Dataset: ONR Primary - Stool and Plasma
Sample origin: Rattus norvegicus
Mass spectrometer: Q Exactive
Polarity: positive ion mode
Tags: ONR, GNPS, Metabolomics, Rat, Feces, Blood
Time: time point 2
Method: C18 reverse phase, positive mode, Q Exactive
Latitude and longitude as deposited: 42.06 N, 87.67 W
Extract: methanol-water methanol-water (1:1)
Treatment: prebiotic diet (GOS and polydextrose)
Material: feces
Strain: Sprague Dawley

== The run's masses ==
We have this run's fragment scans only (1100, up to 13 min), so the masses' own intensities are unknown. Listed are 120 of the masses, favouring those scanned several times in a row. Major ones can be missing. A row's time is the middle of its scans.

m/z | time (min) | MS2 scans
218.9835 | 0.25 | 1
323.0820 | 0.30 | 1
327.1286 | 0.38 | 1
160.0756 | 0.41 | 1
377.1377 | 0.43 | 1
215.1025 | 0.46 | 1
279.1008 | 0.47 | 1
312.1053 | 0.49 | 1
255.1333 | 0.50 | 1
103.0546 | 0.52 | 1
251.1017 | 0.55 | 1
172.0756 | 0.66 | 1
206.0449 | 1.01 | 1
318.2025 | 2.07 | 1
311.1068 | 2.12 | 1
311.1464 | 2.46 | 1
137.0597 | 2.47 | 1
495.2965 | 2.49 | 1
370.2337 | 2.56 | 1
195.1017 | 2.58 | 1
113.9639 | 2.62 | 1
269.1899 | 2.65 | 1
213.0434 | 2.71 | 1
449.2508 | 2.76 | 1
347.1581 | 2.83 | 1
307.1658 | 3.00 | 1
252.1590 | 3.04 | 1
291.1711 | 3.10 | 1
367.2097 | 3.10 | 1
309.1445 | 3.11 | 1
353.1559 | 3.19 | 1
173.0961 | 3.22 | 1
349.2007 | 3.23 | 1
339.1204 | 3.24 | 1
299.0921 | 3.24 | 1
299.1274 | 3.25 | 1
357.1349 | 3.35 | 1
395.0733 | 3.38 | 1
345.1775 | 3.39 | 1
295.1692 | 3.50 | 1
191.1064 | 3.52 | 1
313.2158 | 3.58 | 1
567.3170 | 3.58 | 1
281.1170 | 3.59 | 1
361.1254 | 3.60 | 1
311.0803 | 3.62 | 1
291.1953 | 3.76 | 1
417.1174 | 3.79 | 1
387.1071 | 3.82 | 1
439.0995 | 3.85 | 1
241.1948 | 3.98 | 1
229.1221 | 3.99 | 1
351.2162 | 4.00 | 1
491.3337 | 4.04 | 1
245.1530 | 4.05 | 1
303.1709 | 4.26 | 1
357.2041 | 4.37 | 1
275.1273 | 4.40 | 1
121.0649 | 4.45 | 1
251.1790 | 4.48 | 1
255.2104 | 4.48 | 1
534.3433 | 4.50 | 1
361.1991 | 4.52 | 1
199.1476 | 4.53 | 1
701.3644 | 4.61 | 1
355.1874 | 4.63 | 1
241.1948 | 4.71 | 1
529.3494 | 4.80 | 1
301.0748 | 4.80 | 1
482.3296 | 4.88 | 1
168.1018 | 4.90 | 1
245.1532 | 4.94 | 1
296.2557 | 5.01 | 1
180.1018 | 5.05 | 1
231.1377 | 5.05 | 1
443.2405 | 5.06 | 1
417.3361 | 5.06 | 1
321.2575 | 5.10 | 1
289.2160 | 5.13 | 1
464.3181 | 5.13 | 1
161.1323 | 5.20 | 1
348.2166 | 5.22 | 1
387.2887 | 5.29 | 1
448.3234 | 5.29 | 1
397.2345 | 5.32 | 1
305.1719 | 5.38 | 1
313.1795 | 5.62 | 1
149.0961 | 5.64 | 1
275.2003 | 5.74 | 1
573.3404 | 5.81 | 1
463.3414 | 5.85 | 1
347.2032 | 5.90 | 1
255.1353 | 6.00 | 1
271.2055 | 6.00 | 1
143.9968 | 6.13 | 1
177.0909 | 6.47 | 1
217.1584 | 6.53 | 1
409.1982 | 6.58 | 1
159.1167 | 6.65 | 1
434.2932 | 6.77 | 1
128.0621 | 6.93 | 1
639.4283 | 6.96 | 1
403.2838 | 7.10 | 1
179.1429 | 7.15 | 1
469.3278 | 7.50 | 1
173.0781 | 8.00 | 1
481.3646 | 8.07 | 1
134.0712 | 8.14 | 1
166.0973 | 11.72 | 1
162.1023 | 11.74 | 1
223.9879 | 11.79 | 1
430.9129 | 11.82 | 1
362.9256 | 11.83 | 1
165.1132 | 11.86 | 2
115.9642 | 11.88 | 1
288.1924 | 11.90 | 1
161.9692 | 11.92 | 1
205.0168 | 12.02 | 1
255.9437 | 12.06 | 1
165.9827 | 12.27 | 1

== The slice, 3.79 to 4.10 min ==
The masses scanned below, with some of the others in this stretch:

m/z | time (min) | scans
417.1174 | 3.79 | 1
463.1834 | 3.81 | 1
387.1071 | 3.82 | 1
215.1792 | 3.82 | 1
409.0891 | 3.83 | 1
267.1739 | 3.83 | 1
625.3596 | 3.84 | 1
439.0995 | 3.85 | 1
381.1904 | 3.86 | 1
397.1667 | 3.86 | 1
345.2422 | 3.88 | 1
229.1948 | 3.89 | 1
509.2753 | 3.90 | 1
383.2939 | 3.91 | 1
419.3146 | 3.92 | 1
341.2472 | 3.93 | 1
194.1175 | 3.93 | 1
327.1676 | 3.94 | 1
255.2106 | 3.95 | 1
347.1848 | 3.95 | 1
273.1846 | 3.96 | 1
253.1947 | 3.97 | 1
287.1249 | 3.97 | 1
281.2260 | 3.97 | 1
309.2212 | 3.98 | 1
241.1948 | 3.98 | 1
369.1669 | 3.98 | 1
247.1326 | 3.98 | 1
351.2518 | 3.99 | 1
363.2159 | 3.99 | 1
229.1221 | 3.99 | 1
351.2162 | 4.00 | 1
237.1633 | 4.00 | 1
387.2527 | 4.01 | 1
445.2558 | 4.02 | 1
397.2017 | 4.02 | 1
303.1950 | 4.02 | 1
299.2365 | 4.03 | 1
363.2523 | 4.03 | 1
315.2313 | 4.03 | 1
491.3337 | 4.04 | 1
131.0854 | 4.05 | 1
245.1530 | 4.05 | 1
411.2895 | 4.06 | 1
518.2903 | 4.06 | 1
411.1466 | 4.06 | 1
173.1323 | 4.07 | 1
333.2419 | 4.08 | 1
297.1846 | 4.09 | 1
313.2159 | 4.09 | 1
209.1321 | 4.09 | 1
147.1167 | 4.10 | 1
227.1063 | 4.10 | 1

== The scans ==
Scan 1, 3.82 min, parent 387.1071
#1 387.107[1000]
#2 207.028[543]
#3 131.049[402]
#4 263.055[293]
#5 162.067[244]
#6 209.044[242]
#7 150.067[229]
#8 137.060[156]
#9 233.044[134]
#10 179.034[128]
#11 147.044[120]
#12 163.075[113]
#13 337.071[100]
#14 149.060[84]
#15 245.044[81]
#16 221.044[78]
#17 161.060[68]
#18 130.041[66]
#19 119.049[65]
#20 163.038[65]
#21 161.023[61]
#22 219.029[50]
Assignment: Fragments: 263.055 C13H11O6+, 207.028 C10H7O5+, 131.049 C9H7O+. [M+H]+ of C20H18O8. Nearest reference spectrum Cleomiscosin A, COc1cc(C2Oc3c(OC)cc4ccc(=O)oc4c3OC2CO)ccc1O; the fit is partial, so an isomer is as likely. Class: Lignans, neolignans and related compounds > Coumarinolignans.

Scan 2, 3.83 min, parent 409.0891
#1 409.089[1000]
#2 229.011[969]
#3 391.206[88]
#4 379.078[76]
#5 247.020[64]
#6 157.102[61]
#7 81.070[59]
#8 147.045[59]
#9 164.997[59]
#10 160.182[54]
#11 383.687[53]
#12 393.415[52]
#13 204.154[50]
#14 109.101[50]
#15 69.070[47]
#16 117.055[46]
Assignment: Comes out with scan 1, and the two masses fit one molecule, C20H18O8, as [M+H]+ there and [M+Na]+ here. That would make the ion C20H18NaO8+.

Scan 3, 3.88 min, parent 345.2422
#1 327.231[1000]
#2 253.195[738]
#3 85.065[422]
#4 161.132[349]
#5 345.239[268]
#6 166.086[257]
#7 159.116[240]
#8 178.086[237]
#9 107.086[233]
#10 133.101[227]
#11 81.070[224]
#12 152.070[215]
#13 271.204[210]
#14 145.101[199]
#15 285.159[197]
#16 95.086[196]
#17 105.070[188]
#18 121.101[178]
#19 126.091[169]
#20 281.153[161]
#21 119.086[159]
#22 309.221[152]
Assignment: Assigned product ions: 327.231 C22H31O2+, 253.195 C19H25+, 161.132 C12H17+, 85.065 C5H9O+. Ion formula C22H33O3+; adduct and structure open. (p = 1.00) Likely class: Steroids and steroid derivatives.

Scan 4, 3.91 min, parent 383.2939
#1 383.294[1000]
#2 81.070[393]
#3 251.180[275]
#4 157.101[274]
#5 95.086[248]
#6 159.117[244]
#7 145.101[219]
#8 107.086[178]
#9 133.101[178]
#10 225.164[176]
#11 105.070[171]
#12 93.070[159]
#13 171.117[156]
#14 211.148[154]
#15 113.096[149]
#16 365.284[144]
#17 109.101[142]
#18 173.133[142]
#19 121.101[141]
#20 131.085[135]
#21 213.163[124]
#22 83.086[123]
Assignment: Fragment formulas: 251.180 C19H23+, 157.101 C12H13+, 81.070 C6H9+. Ion formula C26H39O2+; adduct and structure open. (p = 1.00) Likely class: Steroids and steroid derivatives.

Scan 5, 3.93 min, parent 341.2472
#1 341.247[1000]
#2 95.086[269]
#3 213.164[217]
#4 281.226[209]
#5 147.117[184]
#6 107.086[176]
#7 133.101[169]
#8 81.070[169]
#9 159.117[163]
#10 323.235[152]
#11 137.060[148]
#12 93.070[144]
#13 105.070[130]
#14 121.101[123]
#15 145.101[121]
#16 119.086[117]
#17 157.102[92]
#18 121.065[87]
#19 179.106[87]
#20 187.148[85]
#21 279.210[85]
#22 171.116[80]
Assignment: Fragment formulas: 281.226 C21H29+, 213.164 C16H21+, 95.086 C7H11+. Ion formula C23H33O2+; adduct and structure open. (p = 0.99)

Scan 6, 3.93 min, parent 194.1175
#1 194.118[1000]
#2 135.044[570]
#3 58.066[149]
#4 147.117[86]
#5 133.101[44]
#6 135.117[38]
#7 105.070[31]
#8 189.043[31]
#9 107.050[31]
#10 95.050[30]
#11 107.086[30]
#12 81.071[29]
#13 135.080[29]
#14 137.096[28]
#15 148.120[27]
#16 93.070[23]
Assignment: Fragments: 135.044 C8H7O2+, 58.066 C3H8N+. Ion formula C11H16NO2+; adduct and structure open. (p = 1.00)

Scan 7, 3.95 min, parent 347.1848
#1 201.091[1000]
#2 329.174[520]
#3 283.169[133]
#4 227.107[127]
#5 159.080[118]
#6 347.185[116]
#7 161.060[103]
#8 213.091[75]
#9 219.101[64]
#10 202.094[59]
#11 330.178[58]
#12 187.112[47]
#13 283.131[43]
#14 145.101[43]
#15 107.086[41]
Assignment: Assigned product ions: 329.174 C20H25O4+, 283.169 C19H23O2+, 227.107 C15H15O2+, 201.091 C13H13O2+. Ion formula C20H27O5+; adduct and structure open. (p = 1.00) Likely class: Prenol lipids.

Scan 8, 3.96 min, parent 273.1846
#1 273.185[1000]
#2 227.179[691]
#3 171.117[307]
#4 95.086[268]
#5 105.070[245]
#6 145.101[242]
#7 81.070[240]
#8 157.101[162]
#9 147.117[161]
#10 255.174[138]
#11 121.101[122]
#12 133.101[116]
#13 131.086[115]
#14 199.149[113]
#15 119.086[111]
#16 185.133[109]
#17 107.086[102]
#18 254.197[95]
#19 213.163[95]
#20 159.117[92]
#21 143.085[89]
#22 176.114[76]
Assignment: Fragments: 227.179 C17H23+, 171.117 C13H15+. Ion formula C18H25O2+; adduct and structure open. (p = 1.00)

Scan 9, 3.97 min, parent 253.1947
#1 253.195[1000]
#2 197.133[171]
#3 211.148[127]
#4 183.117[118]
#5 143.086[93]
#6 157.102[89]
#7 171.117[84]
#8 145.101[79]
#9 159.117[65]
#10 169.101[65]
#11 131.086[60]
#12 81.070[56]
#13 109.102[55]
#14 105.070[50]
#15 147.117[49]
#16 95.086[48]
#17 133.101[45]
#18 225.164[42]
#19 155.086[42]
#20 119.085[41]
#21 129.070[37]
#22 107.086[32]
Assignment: Assigned product ions: 211.148 C16H19+, 197.133 C15H17+. Ion formula C19H25+; adduct and structure open. (p = 1.00)

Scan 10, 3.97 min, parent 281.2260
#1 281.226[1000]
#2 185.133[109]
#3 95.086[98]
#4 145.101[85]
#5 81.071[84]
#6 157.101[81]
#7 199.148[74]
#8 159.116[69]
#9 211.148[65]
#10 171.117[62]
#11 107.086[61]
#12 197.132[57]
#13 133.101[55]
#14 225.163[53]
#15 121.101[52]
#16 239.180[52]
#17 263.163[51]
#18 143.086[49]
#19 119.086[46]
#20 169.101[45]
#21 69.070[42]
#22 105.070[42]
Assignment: Fragments: 185.133 C14H17+, 145.101 C11H13+, 95.086 C7H11+. Ion formula C21H29+; adduct and structure open. (p = 1.00)

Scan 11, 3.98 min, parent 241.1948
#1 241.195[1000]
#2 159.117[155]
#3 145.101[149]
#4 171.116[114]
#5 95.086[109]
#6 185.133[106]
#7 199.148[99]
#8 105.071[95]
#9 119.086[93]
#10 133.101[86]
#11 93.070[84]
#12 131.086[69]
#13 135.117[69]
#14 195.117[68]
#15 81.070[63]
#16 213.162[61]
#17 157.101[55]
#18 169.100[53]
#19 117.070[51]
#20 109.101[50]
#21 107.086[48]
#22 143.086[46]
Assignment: Assigned product ions: 171.116 C13H15+, 159.117 C12H15+, 145.101 C11H13+, 95.086 C7H11+. Ion formula C18H25+; adduct and structure open. (p = 0.99)

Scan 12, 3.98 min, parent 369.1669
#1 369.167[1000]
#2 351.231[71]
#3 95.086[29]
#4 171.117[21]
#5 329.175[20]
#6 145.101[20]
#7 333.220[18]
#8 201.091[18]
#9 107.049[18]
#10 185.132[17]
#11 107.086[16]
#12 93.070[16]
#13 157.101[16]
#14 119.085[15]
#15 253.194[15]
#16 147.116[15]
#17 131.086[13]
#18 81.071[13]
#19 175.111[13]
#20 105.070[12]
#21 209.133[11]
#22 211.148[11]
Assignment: By mass alone: 171.117 C13H15+, 145.101 C11H13+, 107.086 C8H11+, 107.049 C7H7O+, 95.086 C7H11+. No confident formula. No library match.

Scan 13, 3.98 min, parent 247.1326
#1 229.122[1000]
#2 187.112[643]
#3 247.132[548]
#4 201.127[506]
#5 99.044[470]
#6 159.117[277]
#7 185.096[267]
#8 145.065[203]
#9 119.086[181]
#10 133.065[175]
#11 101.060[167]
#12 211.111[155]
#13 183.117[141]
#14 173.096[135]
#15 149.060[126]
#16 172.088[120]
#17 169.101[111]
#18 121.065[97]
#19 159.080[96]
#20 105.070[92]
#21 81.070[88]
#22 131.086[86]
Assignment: Assigned ions: 229.122 C15H17O2+, 201.127 C14H17O+, 187.112 C13H15O+, 185.096 C13H13O+, 159.117 C12H15+, 99.044 C5H7O2+. Ion formula C15H19O3+; adduct and structure open. (p = 1.00)

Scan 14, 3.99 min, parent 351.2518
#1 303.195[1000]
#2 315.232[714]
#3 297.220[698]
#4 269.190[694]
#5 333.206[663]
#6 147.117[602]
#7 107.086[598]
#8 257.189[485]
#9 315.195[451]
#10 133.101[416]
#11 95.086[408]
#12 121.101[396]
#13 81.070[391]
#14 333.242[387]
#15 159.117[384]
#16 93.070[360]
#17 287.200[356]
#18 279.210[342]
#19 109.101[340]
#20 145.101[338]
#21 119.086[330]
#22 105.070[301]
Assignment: Best ion formula, uncertain: C21H35O4+. (p = 0.57).
Ranked candidates for C21H34O4 [M+H]+: 3alpha,20alpha,21-Trihydroxy-5beta-pregnane-11-one, CC12CC(=O)C3C(CCC4CC(O)CCC43C)C1CCC2C(O)CO (0.13) | Pregnanetriolone, CC(O)C1(O)CCC2C3CCC4CC(O)CCC4(C)C3C(=O)CC21C (0.06) | something else (0.81)

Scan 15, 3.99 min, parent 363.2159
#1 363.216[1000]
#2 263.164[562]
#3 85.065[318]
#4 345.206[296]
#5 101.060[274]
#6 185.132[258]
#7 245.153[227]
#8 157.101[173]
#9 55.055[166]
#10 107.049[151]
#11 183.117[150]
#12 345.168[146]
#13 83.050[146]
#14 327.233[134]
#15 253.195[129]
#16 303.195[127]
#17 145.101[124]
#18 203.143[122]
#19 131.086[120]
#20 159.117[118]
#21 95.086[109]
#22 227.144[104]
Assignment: Assigned product ions: 345.206 C21H29O4+, 263.164 C16H23O3+, 85.065 C5H9O+. Ion formula C21H31O5+; adduct and structure open. (p = 0.99)

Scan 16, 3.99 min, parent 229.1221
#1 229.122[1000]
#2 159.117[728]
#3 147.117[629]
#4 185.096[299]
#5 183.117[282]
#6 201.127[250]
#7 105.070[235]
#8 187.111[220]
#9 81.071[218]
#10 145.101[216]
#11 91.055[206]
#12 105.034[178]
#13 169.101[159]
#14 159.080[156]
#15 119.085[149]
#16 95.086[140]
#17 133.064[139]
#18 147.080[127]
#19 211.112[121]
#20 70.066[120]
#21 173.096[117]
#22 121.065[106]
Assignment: Peaks explained: 185.096 C13H13O+, 159.117 C12H15+, 147.117 C11H15+. The ion is best explained as C15H17O2+.

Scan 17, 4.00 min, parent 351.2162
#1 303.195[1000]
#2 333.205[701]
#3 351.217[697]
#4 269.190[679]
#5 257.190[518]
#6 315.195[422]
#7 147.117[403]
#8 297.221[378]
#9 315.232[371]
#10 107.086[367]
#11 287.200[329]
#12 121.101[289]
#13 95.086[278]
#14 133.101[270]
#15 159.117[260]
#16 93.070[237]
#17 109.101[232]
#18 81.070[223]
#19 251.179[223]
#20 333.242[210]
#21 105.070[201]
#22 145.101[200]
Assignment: Assigned product ions: 333.205 C20H29O4+, 303.195 C19H27O3+. Ion formula C20H31O5+; adduct and structure open. (p = 1.00) Likely class: Prenol lipids.

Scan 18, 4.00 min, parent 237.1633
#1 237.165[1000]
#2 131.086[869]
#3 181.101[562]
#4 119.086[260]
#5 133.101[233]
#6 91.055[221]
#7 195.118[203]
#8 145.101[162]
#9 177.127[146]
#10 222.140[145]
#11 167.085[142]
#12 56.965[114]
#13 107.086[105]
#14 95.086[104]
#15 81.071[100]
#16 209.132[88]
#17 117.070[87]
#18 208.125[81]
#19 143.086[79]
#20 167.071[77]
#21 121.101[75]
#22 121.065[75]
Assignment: Fragments: 181.101 C14H13+, 133.101 C10H13+, 131.086 C10H11+, 119.086 C9H11+. Ion formula C18H21+; adduct and structure open. (p = 0.97)

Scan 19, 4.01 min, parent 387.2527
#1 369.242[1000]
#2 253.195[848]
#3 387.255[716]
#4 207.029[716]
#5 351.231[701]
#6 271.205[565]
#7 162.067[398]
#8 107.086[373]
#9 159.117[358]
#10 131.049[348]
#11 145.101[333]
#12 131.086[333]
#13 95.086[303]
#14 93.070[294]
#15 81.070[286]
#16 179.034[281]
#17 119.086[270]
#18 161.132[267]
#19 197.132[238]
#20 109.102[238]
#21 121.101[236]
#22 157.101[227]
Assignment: Ion formula C24H35O4+; adduct and structure open. (p = 0.99). Likely class: Steroids and steroid derivatives.
Ranked candidates for C24H34O4 [M+H]+: CC12CCC(O)CC1CCC1C2CCC2(C)C3CCC12OC=C3C=CC(=O)O (0.06) | Bufalin, CC12CCC(O)CC1CCC1C2CCC2(C)C(c3ccc(=O)oc3)CCC12O (0.04) | something else (0.90)

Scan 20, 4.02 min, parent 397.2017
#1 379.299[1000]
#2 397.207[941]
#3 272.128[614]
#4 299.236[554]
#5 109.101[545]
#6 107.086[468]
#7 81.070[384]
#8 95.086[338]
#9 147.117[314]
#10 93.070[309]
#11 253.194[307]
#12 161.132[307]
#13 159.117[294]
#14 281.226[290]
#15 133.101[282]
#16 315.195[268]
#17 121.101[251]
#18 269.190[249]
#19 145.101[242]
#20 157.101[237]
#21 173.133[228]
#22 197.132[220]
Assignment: By mass alone: 147.117 C11H15+, 109.101 C8H13+, 107.086 C8H11+, 95.086 C7H11+, 81.070 C6H9+. No confident formula. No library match.

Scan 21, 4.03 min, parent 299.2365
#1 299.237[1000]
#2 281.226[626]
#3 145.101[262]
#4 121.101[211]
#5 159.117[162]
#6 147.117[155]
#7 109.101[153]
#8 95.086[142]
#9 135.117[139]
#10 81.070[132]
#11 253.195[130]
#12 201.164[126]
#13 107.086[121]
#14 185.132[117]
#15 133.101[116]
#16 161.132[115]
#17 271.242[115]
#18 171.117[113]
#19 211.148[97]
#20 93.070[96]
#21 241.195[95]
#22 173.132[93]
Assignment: Peaks explained: 281.226 C21H29+, 145.101 C11H13+. Ion formula C21H31O+; adduct and structure open. (p = 1.00) Likely class: Steroids and steroid derivatives.

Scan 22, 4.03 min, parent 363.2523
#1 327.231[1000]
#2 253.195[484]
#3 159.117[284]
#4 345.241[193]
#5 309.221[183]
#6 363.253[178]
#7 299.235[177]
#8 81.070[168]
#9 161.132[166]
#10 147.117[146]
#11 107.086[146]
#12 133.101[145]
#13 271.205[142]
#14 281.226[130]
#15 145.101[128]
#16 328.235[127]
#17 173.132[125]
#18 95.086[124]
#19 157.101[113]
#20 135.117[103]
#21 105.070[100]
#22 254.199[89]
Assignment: Assigned ions: 327.231 C22H31O2+, 309.221 C22H29O+, 159.117 C12H15+. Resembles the [M+H-H2O]+ spectrum of cholic acid (CC(CCC(=O)O)C1CCC2C3C(O)CC4CC(O)CCC4(C)C3CC(O)C12C, m/z 391.2843); the precursor differs by -C2H4. 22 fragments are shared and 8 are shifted. That gives C22H35O4+. The scaffold is a hypothesis.

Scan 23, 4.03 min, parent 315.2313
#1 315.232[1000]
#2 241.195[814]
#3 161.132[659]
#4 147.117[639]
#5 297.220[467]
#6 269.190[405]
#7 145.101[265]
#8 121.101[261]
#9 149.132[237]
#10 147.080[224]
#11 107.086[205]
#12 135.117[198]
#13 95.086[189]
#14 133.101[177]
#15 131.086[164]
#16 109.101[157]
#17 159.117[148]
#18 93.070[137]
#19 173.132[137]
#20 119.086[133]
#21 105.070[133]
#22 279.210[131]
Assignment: Ion formula C21H31O2+; adduct and structure open. (p = 1.00)

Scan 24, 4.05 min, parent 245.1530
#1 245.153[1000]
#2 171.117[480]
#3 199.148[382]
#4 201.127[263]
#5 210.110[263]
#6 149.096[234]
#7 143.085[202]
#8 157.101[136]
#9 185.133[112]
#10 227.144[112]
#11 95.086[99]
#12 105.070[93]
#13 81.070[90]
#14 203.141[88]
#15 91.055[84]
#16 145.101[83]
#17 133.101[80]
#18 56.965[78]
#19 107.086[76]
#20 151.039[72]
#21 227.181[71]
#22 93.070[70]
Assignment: Fragment formulas: 199.148 C15H19+, 171.117 C13H15+. Ion formula C16H21O2+; adduct and structure open. (p = 1.00)

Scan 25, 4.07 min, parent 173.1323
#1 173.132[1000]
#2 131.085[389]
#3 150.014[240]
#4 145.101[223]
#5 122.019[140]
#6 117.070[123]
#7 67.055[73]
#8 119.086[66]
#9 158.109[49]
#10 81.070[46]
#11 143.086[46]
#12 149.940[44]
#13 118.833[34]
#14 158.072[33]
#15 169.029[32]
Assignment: Peaks explained: 145.101 C11H13+, 131.085 C10H11+. Ion formula C13H17+; adduct and structure open. (p = 1.00).
Ranked candidates: 4,6,7-trimethyl-1,2,3,4-tetrahydronaphthalen-1-ol, Cc1cc2c(cc1C)C(O)CCC2C as [M+H-H2O]+ (0.10) | 2,2,4,7-tetramethyl-1,3-dihydroinden-1-ol, Cc1ccc(C)c2c1CC(C)(C)C2O as [M+H-H2O]+ (0.04) | 1,1,6-Trimethyl-1,2-dihydronaphthalene, Cc1ccc2c(c1)C=CCC2(C)C as [M+H]+ (0.03) | something else (0.83)

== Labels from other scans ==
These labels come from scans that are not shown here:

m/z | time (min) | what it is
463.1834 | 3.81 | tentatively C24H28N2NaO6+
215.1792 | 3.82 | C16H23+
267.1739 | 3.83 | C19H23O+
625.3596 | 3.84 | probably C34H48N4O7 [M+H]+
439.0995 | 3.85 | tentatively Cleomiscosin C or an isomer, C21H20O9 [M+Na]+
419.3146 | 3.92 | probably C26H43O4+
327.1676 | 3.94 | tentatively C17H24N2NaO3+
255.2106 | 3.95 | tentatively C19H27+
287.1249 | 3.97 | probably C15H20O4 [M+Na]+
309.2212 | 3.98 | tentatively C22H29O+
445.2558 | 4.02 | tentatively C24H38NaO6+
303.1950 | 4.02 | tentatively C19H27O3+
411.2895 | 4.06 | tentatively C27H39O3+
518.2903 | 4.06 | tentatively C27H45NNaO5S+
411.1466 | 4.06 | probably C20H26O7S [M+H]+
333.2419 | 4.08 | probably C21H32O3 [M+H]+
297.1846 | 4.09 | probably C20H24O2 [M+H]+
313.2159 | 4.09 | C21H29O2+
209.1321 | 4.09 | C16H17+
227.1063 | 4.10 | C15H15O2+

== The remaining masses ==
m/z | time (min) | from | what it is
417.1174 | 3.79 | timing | probably [M+H]+ of the molecule that gives 439.0995 (tentatively Cleomiscosin C or an isomer)
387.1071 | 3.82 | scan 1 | tentatively Cleomiscosin A or an isomer, C20H18O8 [M+H]+
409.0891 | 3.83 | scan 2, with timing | probably [M+Na]+ of the molecule that gives 387.1071 (tentatively Cleomiscosin A or an isomer)
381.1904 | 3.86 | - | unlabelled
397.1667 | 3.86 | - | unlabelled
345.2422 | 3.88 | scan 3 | C22H33O3+
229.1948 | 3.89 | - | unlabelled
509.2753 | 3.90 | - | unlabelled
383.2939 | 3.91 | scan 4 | C26H39O2+
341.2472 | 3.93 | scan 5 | C23H33O2+
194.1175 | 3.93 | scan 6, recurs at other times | C11H16NO2+ (perhaps background, or a peak's tail)
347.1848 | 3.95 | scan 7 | C20H27O5+
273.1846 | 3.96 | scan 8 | C18H25O2+
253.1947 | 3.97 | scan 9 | C19H25+
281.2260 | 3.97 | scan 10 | C21H29+
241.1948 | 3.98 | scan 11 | C18H25+
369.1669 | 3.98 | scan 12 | unlabelled
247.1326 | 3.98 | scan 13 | C15H19O3+
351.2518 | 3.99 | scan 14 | tentatively C21H35O4+
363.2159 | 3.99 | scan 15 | C21H31O5+
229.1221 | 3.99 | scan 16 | C15H17O2+
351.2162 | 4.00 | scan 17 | C20H31O5+
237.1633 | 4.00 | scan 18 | C18H21+
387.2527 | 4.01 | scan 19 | C24H35O4+
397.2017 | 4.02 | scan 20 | unlabelled
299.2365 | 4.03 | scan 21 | C21H31O+
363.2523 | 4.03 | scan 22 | C22H35O4+
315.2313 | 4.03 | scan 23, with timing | probably [M+H-H2O]+ of the molecule that gives 333.2419 (C21H32O3)
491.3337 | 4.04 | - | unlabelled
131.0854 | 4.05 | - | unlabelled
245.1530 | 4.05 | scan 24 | C16H21O2+
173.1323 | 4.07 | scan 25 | C13H17+
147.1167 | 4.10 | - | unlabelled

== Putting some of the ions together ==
- At 3.82 min, 2 masses probably come from one molecule, tentatively Cleomiscosin A or an isomer (C20H18O8): 387.1071 [M+H]+ and 409.0891 [M+Na]+.
- At 3.85 min, 2 masses probably come from one molecule, tentatively Cleomiscosin C or an isomer (C21H20O9): 439.0995 [M+Na]+ and 417.1174 [M+H]+.
- At 4.08 min, 2 masses probably come from one molecule, C21H32O3: 333.2419 [M+H]+ and 315.2313 [M+H-H2O]+.